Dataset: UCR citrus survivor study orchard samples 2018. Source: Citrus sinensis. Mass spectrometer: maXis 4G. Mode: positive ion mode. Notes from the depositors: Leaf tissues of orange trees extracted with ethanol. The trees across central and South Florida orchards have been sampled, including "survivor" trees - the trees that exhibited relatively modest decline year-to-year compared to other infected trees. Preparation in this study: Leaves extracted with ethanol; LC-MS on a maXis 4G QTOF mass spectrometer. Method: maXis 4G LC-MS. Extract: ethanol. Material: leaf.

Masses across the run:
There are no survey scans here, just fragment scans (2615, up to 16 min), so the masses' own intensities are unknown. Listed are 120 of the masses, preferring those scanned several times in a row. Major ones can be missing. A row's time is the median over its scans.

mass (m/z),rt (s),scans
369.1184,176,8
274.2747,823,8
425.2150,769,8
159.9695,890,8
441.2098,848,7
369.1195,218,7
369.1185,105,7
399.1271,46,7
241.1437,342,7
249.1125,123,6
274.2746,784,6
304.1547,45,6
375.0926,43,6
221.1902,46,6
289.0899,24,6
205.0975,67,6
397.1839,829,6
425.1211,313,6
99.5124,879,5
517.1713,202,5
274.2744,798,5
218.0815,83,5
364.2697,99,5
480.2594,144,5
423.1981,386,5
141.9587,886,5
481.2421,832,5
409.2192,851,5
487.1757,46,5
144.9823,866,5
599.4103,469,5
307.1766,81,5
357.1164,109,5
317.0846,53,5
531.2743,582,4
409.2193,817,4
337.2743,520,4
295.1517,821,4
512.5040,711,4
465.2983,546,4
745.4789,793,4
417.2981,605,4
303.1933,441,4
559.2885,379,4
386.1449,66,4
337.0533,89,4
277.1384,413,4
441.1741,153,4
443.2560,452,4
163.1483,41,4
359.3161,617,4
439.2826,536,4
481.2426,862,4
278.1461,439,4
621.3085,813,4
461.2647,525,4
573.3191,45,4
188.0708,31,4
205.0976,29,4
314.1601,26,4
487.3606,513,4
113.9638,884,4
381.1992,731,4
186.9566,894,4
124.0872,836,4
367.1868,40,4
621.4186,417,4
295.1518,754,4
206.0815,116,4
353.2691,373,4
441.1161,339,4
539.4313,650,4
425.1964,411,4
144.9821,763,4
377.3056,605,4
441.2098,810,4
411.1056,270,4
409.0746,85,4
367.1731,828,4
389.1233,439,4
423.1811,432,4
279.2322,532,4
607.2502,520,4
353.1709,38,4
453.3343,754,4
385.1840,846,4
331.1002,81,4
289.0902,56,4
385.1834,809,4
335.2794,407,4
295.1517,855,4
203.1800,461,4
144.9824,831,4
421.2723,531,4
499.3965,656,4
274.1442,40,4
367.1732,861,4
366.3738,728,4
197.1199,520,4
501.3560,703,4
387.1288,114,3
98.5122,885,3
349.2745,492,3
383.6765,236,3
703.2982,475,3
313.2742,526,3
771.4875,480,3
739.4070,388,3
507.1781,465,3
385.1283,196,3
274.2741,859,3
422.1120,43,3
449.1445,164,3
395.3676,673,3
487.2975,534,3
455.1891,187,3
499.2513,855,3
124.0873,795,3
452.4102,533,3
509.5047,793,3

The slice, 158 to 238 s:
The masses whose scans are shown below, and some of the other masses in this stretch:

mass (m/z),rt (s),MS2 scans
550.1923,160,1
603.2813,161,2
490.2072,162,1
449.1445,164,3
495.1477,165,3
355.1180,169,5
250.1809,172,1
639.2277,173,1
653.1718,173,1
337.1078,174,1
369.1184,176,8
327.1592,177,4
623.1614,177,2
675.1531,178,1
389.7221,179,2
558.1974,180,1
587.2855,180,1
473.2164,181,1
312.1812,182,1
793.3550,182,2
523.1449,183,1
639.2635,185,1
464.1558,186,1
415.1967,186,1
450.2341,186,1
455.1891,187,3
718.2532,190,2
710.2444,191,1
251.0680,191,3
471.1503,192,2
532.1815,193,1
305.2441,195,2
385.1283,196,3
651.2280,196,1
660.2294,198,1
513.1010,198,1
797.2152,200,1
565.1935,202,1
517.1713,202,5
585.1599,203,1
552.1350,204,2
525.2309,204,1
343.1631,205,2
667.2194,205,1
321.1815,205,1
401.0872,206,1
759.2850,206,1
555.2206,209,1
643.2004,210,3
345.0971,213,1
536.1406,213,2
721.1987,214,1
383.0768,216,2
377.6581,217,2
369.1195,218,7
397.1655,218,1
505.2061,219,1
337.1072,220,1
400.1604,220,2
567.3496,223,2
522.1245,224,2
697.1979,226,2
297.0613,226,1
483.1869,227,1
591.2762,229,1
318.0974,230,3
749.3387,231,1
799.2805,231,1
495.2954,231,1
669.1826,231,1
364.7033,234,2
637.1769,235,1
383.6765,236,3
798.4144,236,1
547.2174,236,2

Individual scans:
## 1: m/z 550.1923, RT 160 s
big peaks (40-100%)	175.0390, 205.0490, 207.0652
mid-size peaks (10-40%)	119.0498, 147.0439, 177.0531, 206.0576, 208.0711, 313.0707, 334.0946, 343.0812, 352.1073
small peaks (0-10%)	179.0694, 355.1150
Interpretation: The ion is C26H32NO12+.
Fragment ions:
  343.0812 C18H15O7+
  313.0707 C17H13O6+
  207.0652 C11H11O4+
  206.0576 C11H10O4+•
  205.0490 C11H9O4+
  179.0694 C10H11O3+
  175.0390 C10H7O3+
  147.0439 C9H7O2+
  119.0498 C8H7O+

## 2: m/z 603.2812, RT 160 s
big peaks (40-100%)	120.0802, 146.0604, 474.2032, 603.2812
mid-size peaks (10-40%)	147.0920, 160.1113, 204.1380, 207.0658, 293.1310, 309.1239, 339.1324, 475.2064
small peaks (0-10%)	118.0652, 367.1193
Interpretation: C33H39N4O7+; most likely C33H38N4O7 as [M+H]+. No structure assigned.
Fragment ions:
  603.2812 precursor
  474.2032 C27H28N3O5+
  367.1193 C22H15N4O2+
  339.1324 C16H21NO7+•
  309.1239 C18H17N2O3+
  204.1380 C13H18NO+
  160.1113 C11H14N+
  147.0920 C9H11N2+
  146.0604 C9H8NO+
  120.0802 C8H10N+
  118.0652 C8H8N+

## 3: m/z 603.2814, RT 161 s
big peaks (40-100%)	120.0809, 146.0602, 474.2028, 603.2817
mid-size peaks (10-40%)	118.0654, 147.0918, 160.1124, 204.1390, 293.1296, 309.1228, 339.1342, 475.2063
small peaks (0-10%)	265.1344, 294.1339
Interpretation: C33H39N4O7+; most likely C33H38N4O7 as [M+H]+. No structure assigned.
Fragment ions:
  603.2817 precursor
  474.2028 C27H28N3O5+
  339.1342 C19H19N2O4+
  309.1228 C18H17N2O3+
  293.1296 C18H17N2O2+
  265.1344 C17H17N2O+
  204.1390 C13H18NO+
  160.1124 C11H14N+
  147.0918 C9H11N2+
  146.0602 C9H8NO+
  120.0809 C8H10N+
  118.0654 C8H8N+

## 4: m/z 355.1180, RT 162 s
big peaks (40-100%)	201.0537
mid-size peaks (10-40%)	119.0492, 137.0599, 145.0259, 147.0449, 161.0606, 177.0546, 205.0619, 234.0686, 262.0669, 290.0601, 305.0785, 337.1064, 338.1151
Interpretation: C20H19O6+; most likely C20H18O6 as [M+H]+. No structure assigned.
Candidates for C20H18O6 [M+H]+, with the chance of each:
  COc1cc(C=CC(=O)CC(=O)C=Cc2ccc(O)c(O)c2)ccc1O, p=0.24
  COc1cc(C=CC(=O)CC(=O)C=Cc2cccc(O)c2O)ccc1O, p=0.03
  not listed, p=0.73
Fragment ions:
  338.1151 C20H18O5+•
  337.1064 C20H17O5+ (H2O lost)
  201.0537 C12H9O3+
  177.0546 C10H9O3+
  161.0606 C10H9O2+
  147.0449 C9H7O2+
  137.0599 C8H9O2+
  119.0492 C8H7O+

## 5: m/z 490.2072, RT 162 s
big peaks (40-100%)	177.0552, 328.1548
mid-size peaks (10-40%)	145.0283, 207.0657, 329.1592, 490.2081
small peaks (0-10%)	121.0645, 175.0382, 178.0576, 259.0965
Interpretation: C25H32NO9+; most likely C25H31NO9 as [M+H]+. No structure assigned.
Fragment ions:
  490.2081 precursor
  328.1548 C19H22NO4+
  259.0965 C15H15O4+
  207.0657 C11H11O4+
  177.0552 C10H9O3+
  175.0382 C10H7O3+
  145.0283 C9H5O2+
  121.0645 C8H9O+

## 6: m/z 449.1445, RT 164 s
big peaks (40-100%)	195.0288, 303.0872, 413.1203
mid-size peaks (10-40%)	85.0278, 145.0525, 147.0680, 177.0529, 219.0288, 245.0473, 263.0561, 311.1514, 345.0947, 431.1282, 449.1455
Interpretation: C22H25O10+; most likely C22H24O10 as [M+H]+. No structure assigned.

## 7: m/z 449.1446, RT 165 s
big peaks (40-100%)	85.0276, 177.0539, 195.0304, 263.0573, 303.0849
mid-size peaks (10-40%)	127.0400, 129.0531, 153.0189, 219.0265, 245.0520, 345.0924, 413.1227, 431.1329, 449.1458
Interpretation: C22H25O10+; most likely C22H24O10 as [M+H]+. No structure assigned.

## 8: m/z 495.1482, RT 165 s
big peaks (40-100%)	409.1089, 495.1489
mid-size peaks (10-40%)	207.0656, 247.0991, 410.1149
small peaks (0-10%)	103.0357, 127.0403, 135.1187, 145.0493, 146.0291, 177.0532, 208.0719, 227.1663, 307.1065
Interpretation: Tentative composition C21H28NaO12+. This scan alone may not settle the call.

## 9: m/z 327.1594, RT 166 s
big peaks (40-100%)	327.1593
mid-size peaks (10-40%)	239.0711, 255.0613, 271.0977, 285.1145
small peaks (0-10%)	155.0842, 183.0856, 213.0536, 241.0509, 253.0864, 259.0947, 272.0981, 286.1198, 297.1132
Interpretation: The ion is C20H23O4+. This scan alone may not settle the call.

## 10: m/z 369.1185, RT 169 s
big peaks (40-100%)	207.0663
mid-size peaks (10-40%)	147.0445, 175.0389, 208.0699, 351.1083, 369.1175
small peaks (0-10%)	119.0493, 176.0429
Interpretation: The ion is C17H21O9+. This scan alone may not settle the call.

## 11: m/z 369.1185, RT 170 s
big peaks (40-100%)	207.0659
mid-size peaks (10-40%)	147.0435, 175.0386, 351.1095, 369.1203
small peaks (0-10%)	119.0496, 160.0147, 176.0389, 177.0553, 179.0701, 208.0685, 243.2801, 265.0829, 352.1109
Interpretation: The ion is C17H21O9+. This scan alone may not settle the call.
Candidates for C17H22O10 [M+H-H2O]+, with the chance of each:
  COc1cc(C=CC(=O)OCC(O)C(O)C(O)C(O)C=O)cc(OC)c1O, p=0.15
  COc1cc(C=CC(=O)OCC2OC(O)C(O)C(O)C2O)cc(OC)c1O, p=0.09
  Sinapoylhexoside, COc1cc(C=CC(=O)OC2OC(CO)C(O)C(O)C2O)cc(OC)c1O, p=0.09
  not listed, p=0.67
Fragment ions:
  369.1203 precursor
  207.0659 C11H11O4+
  179.0701 C10H11O3+
  177.0553 C10H9O3+
  175.0386 C10H7O3+
  147.0435 C9H7O2+
  119.0496 C8H7O+

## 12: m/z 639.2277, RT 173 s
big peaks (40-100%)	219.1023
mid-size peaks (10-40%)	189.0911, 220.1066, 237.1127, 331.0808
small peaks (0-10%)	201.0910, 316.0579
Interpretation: Tentative composition C30H39O15+. Likely class: Lignan glycosides.
Fragment ions:
  331.0808 C17H15O7+
  237.1127 C13H17O4+
  219.1023 C13H15O3+
  201.0910 C13H13O2+
  189.0911 C12H13O2+

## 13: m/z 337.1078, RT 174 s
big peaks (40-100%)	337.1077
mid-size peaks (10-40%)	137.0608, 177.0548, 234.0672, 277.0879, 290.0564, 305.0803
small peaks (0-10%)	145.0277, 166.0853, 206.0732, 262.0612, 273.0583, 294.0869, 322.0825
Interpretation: This mass peaks at the same time as that of scan 4, and together they fit one molecule, C20H18O6, as [M+H]+ there and [M+H-H2O]+ here. So this ion is probably C20H17O5+.
Fragment ions:
  337.1077 precursor
  322.0825 C19H14O5+•
  305.0803 C19H13O4+ (CH4O lost)
  290.0564 C18H10O4+•
  234.0672 C16H10O2+•
  206.0732 C15H10O+•
  177.0548 C10H9O3+
  145.0277 C9H5O2+

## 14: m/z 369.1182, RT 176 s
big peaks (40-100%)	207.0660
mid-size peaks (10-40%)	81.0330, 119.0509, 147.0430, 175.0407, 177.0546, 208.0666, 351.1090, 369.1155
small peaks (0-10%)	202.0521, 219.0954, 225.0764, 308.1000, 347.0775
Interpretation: C17H21O9+; most likely C17H20O9 as [M+H]+. No structure assigned.
Fragment ions:
  369.1155 precursor
  225.0764 C11H13O5+
  207.0660 C11H11O4+
  177.0546 C10H9O3+
  81.0330 C5H5O+

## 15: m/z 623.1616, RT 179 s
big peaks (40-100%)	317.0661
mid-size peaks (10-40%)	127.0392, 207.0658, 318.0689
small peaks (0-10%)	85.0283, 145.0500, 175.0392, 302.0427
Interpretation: Tentatively COc1cc(-c2oc3cc(O)cc(O)c3c(=O)c2OC2OC(COC(=O)CC(C)(O)CC(=O)O)C(O)C(O)C2O)ccc1O or a related isomer (C28H30O16, [M+H]+).
Candidates for C28H30O16 [M+H]+, with the chance of each:
  COc1cc(-c2oc3cc(O)cc(O)c3c(=O)c2OC2OC(COC(=O)CC(C)(O)CC(=O)O)C(O)C(O)C2O)ccc1O, p=0.23
  not listed, p=0.77
Fragment ions:
  317.0661 C16H13O7+
  207.0658 C11H11O4+
  175.0392 C10H7O3+
  145.0500 C6H9O4+
  127.0392 C6H7O3+
  85.0283 C4H5O2+

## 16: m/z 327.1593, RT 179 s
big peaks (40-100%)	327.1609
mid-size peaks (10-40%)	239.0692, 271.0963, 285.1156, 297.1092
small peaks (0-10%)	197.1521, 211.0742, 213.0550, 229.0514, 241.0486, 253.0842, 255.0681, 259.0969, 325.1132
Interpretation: The ion is C20H23O4+. This scan alone may not settle the call.

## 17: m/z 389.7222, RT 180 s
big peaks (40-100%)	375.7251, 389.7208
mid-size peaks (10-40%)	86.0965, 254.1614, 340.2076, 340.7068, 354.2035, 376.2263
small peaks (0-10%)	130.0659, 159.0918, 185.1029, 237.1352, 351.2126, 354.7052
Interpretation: Low-mass fragments fit 159.0918 C10H11N2+, 86.0965 C5H12N+. No confident formula. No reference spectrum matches.

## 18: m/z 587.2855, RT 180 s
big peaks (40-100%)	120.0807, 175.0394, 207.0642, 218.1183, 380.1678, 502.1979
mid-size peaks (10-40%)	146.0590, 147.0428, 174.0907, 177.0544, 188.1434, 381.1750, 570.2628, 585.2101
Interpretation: Tentative composition C33H39N4O6+. This scan alone may not settle the call.
Fragment ions:
  502.1979 C28H28N3O6+ (C5H11N lost)
  380.1678 C17H24N4O6+•
  218.1183 C13H16NO2+
  207.0642 C9H9N3O3+•
  188.1434 C13H18N+
  177.0544 C10H9O3+
  175.0394 C10H7O3+
  174.0907 C11H12NO+
  147.0428 C7H5N3O+•
  146.0590 C7H6N4+•
  120.0807 C8H10N+

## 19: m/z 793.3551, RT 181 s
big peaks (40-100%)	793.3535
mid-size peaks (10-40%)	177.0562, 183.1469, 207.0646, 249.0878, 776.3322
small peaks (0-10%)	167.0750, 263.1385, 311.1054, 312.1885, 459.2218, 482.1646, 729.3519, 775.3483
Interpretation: No confident formula. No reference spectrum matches.

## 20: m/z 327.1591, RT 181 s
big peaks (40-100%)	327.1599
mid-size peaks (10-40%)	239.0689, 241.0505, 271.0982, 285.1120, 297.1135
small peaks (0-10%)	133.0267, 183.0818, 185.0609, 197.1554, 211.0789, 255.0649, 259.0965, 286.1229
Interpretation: The ion is C20H23O4+. This scan alone may not settle the call.

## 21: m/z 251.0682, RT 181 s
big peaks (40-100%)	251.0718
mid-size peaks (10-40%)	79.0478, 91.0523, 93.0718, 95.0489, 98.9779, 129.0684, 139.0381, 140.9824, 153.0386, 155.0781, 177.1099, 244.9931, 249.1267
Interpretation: Low-mass fragments fit 95.0489 C6H7O+. No confident formula. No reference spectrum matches.

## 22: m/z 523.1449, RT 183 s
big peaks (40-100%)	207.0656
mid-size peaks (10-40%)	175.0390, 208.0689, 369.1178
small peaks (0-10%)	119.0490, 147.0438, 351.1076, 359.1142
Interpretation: C24H27O13+; most likely C24H26O13 as [M+H]+. No structure assigned. Likely class: Organooxygen compounds.
Fragment ions:
  369.1178 C17H21O9+
  351.1076 C17H19O8+
  207.0656 C11H11O4+
  175.0390 C10H7O3+
  147.0438 C9H7O2+
  119.0490 C8H7O+

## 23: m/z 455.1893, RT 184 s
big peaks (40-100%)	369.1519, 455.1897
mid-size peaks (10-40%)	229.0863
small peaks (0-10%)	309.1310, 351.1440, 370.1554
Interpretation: C20H32NaO10+; most likely C20H32O10 as [M+Na]+. No structure assigned.
Fragment ions:
  455.1897 precursor
  369.1519 C16H26NaO8+ (C4H6O2 lost)
  351.1440 C18H23O7+
  309.1310 C14H22NaO6+
  229.0863 C14H13O3+

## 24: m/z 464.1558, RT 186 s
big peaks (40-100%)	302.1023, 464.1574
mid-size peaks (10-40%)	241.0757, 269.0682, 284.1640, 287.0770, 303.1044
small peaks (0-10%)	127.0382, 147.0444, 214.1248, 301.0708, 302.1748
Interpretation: C22H26NO10+; most likely C22H25NO10 as [M+H]+. No structure assigned. Likely class: Quinolines and derivatives.
Fragment ions:
  464.1574 precursor
  302.1748 C18H24NO3+
  302.1023 C16H16NO5+
  301.0708 C16H13O6+
  287.0770 C12H15O8+
  284.1640 C18H22NO2+
  269.0682 C15H11NO4+•
  147.0444 C9H7O2+
  127.0382 C6H7O3+

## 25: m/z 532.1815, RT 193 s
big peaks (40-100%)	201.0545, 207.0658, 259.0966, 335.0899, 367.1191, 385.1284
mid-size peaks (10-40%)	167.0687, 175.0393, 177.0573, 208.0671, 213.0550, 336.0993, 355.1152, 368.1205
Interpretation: Tentative composition C26H30NO11+.
Fragment ions:
  385.1284 C21H21O7+
  367.1191 C24H17NO3+•
  336.0993 C20H16O5+•
  259.0966 C15H15O4+
  213.0550 C13H9O3+
  207.0658 C11H11O4+
  201.0545 C12H9O3+
  177.0573 C13H7N+•
  175.0393 C10H7O3+

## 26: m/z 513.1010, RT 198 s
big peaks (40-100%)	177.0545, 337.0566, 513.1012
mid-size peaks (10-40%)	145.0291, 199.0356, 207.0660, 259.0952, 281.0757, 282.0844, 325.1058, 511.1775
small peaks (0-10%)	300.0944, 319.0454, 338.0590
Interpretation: The ion is C23H22NaO12+.
Fragment ions:
  513.1012 precursor
  337.0566 C15H13O9+
  325.1058 C17H18NaO5+
  319.0454 C15H11O8+
  207.0660 C11H11O4+
  199.0356 C10H8NaO3+
  177.0545 C10H9O3+
  145.0291 C9H5O2+

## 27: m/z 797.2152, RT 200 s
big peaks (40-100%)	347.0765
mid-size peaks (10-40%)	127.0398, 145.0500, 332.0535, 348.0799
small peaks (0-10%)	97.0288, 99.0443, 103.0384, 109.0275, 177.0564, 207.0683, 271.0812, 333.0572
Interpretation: The ion is C35H41O21+.
Fragment ions:
  347.0765 C17H15O8+
  332.0535 C16H12O8+•
  271.0812 C12H15O7+
  145.0500 C6H9O4+
  127.0398 C6H7O3+
  109.0275 C6H5O2+
  103.0384 C4H7O3+
  99.0443 C5H7O2+
  97.0288 C5H5O2+

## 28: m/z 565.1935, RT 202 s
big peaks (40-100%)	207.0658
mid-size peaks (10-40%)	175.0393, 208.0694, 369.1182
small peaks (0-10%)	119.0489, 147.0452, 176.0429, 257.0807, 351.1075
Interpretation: C27H33O13+; most likely C27H32O13 as [M+H]+. No structure assigned.
Fragment ions:
  369.1182 C17H21O9+
  351.1075 C17H19O8+
  257.0807 C15H13O4+
  207.0658 C11H11O4+
  175.0393 C10H7O3+
  119.0489 C8H7O+

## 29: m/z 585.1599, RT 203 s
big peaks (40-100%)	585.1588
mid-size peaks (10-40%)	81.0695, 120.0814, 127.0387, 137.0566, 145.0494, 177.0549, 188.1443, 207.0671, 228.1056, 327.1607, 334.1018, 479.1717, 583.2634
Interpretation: Low-mass fragments fit 145.0494 C6H9O4+, 127.0387 C6H7O3+, 81.0695 C6H9+. No confident formula. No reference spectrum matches.

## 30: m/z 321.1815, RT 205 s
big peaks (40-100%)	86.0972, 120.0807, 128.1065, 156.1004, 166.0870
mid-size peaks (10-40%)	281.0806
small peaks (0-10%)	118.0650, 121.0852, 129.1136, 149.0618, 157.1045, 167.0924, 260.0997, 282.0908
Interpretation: C17H25N2O4+; most likely C17H24N2O4 as [M+H]+. No structure assigned. Likely class: Carboxylic acids and derivatives.
Candidates for C17H24N2O4 [M+H]+, with the chance of each:
  CC(=O)NC(CC(C)C)C(=O)NC(Cc1ccccc1)C(=O)O, p=0.20
  CCC(C)C(NC(C)=O)C(=O)NC(Cc1ccccc1)C(=O)O (in silico), p=0.16
  not listed, p=0.64
Fragment ions:
  166.0870 C9H12NO2+
  128.1065 C7H14NO+
  120.0807 C8H10N+
  118.0650 C8H8N+
  86.0972 C5H12N+

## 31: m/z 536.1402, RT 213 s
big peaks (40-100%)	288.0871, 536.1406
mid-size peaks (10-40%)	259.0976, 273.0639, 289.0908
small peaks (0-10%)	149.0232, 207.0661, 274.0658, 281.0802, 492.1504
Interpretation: C24H26NO13+; most likely C24H25NO13 as [M+H]+. No structure assigned.
Fragment ions:
  536.1406 precursor
  492.1504 C23H26NO11+ (CO2 lost)
  288.0871 C15H14NO5+
  281.0802 C17H13O4+
  273.0639 C14H11NO5+•
  207.0661 C11H11O4+
  149.0232 C8H5O3+

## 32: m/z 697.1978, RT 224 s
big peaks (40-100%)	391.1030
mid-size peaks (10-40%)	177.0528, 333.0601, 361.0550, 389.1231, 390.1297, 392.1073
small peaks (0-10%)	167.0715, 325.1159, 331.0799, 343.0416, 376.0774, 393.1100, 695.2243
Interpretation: C31H37O18+; most likely C31H36O18 as [M+H]+. No structure assigned. This scan alone may not settle the call.
Candidates for C31H36O18 [M+H]+, with the chance of each:
  COc1cc(-c2oc3c(OC)c(O)c(OC)c(OC)c3c(=O)c2OC2OC(COC(=O)CC(C)(O)CC(=O)O)C(O)C(O)C2O)ccc1O, p=0.21
  not listed, p=0.79
Fragment ions:
  391.1030 C19H19O9+
  390.1297 C20H22O8+•
  389.1231 C20H21O8+
  361.0550 C17H13O9+
  333.0601 C16H13O8+

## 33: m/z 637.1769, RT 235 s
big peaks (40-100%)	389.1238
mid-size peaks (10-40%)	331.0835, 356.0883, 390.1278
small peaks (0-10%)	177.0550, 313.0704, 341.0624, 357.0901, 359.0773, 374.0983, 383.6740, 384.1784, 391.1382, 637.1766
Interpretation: Tentative composition C29H33O16+. This scan alone may not settle the call.
Fragment ions:
  637.1766 precursor
  391.1382 C20H23O8+
  389.1238 C20H21O8+
  359.0773 C18H15O8+
  356.0883 C19H16O7+•
  313.0704 C17H13O6+
  177.0550 C10H9O3+

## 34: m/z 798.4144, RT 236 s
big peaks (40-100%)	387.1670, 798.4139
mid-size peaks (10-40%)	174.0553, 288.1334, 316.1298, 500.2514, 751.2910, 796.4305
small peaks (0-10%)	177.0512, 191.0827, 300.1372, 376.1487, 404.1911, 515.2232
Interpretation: No confident formula. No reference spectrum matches.

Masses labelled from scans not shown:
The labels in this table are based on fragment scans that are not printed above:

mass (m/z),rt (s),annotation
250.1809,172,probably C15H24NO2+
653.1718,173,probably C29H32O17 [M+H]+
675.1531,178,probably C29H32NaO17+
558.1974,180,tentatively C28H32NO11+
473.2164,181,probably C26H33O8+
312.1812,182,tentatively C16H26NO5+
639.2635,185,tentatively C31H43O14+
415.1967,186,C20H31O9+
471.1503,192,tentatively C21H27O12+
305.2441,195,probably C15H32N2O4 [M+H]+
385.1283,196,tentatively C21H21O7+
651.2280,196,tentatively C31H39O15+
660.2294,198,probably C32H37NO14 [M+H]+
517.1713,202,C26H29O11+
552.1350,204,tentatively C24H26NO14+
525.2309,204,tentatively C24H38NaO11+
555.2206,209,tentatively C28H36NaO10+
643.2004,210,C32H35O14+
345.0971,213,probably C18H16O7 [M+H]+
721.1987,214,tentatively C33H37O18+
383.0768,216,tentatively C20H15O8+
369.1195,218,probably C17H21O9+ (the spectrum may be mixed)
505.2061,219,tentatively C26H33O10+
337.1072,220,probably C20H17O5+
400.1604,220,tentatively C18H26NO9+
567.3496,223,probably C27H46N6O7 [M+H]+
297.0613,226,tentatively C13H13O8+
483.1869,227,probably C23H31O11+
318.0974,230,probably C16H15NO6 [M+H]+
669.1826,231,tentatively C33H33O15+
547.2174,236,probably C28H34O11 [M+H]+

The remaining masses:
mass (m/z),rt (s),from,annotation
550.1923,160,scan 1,C26H32NO12+
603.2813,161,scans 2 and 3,probably C33H38N4O7 [M+H]+
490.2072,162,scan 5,probably C25H31NO9 [M+H]+
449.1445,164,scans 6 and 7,probably C22H24O10 [M+H]+
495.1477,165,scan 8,tentatively C21H28NaO12+
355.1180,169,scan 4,probably C20H18O6 [M+H]+
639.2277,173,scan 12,tentatively C30H39O15+
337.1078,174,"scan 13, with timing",probably [M+H-H2O]+ of the molecule that gives 355.1180 (C20H18O6)
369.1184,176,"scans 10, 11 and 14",probably C17H20O9 [M+H]+
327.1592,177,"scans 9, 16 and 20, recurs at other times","probably C20H23O4+ (perhaps background, or a peak's tail)"
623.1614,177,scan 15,"tentatively COc1cc(-c2oc3cc(O)cc(O)c3c(=O)c2OC2OC(COC(=O)CC(C)(O)CC(=O)O)C(O)C(O)C2O)ccc1O or an isomer, C28H30O16 [M+H]+"
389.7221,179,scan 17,unknown
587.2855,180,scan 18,tentatively C33H39N4O6+
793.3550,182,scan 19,unknown
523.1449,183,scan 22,probably C24H26O13 [M+H]+
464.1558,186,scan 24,probably C22H25NO10 [M+H]+
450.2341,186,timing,probably [M+NH4]+ of the molecule that gives 455.1891 (C20H32O10)
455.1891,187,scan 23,probably C20H32O10 [M+Na]+
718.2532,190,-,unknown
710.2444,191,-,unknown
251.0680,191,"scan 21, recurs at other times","unknown (perhaps background, or a peak's tail)"
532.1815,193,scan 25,tentatively C26H30NO11+
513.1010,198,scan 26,C23H22NaO12+
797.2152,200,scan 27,C35H41O21+
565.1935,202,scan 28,probably C27H32O13 [M+H]+
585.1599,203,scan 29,unknown
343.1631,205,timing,probably [M+Na]+ of the molecule that gives 321.1815 (C17H24N2O4)
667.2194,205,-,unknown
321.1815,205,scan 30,probably C17H24N2O4 [M+H]+
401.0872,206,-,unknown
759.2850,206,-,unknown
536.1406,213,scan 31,probably C24H25NO13 [M+H]+
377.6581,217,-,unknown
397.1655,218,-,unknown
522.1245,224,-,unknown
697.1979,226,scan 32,probably C31H36O18 [M+H]+
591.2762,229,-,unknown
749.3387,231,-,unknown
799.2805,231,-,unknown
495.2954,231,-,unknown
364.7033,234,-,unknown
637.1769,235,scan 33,tentatively C29H33O16+
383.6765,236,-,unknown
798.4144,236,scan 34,unknown

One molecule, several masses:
- At 169 s, 2 masses probably come from one molecule, C20H18O6: 355.1180 [M+H]+ and 337.1078 [M+H-H2O]+.
- At 187 s, 2 masses probably come from one molecule, C20H32O10: 455.1891 [M+Na]+ and 450.2341 [M+NH4]+.
- At 205 s, 2 masses probably come from one molecule, C17H24N2O4: 321.1815 [M+H]+ and 343.1631 [M+Na]+.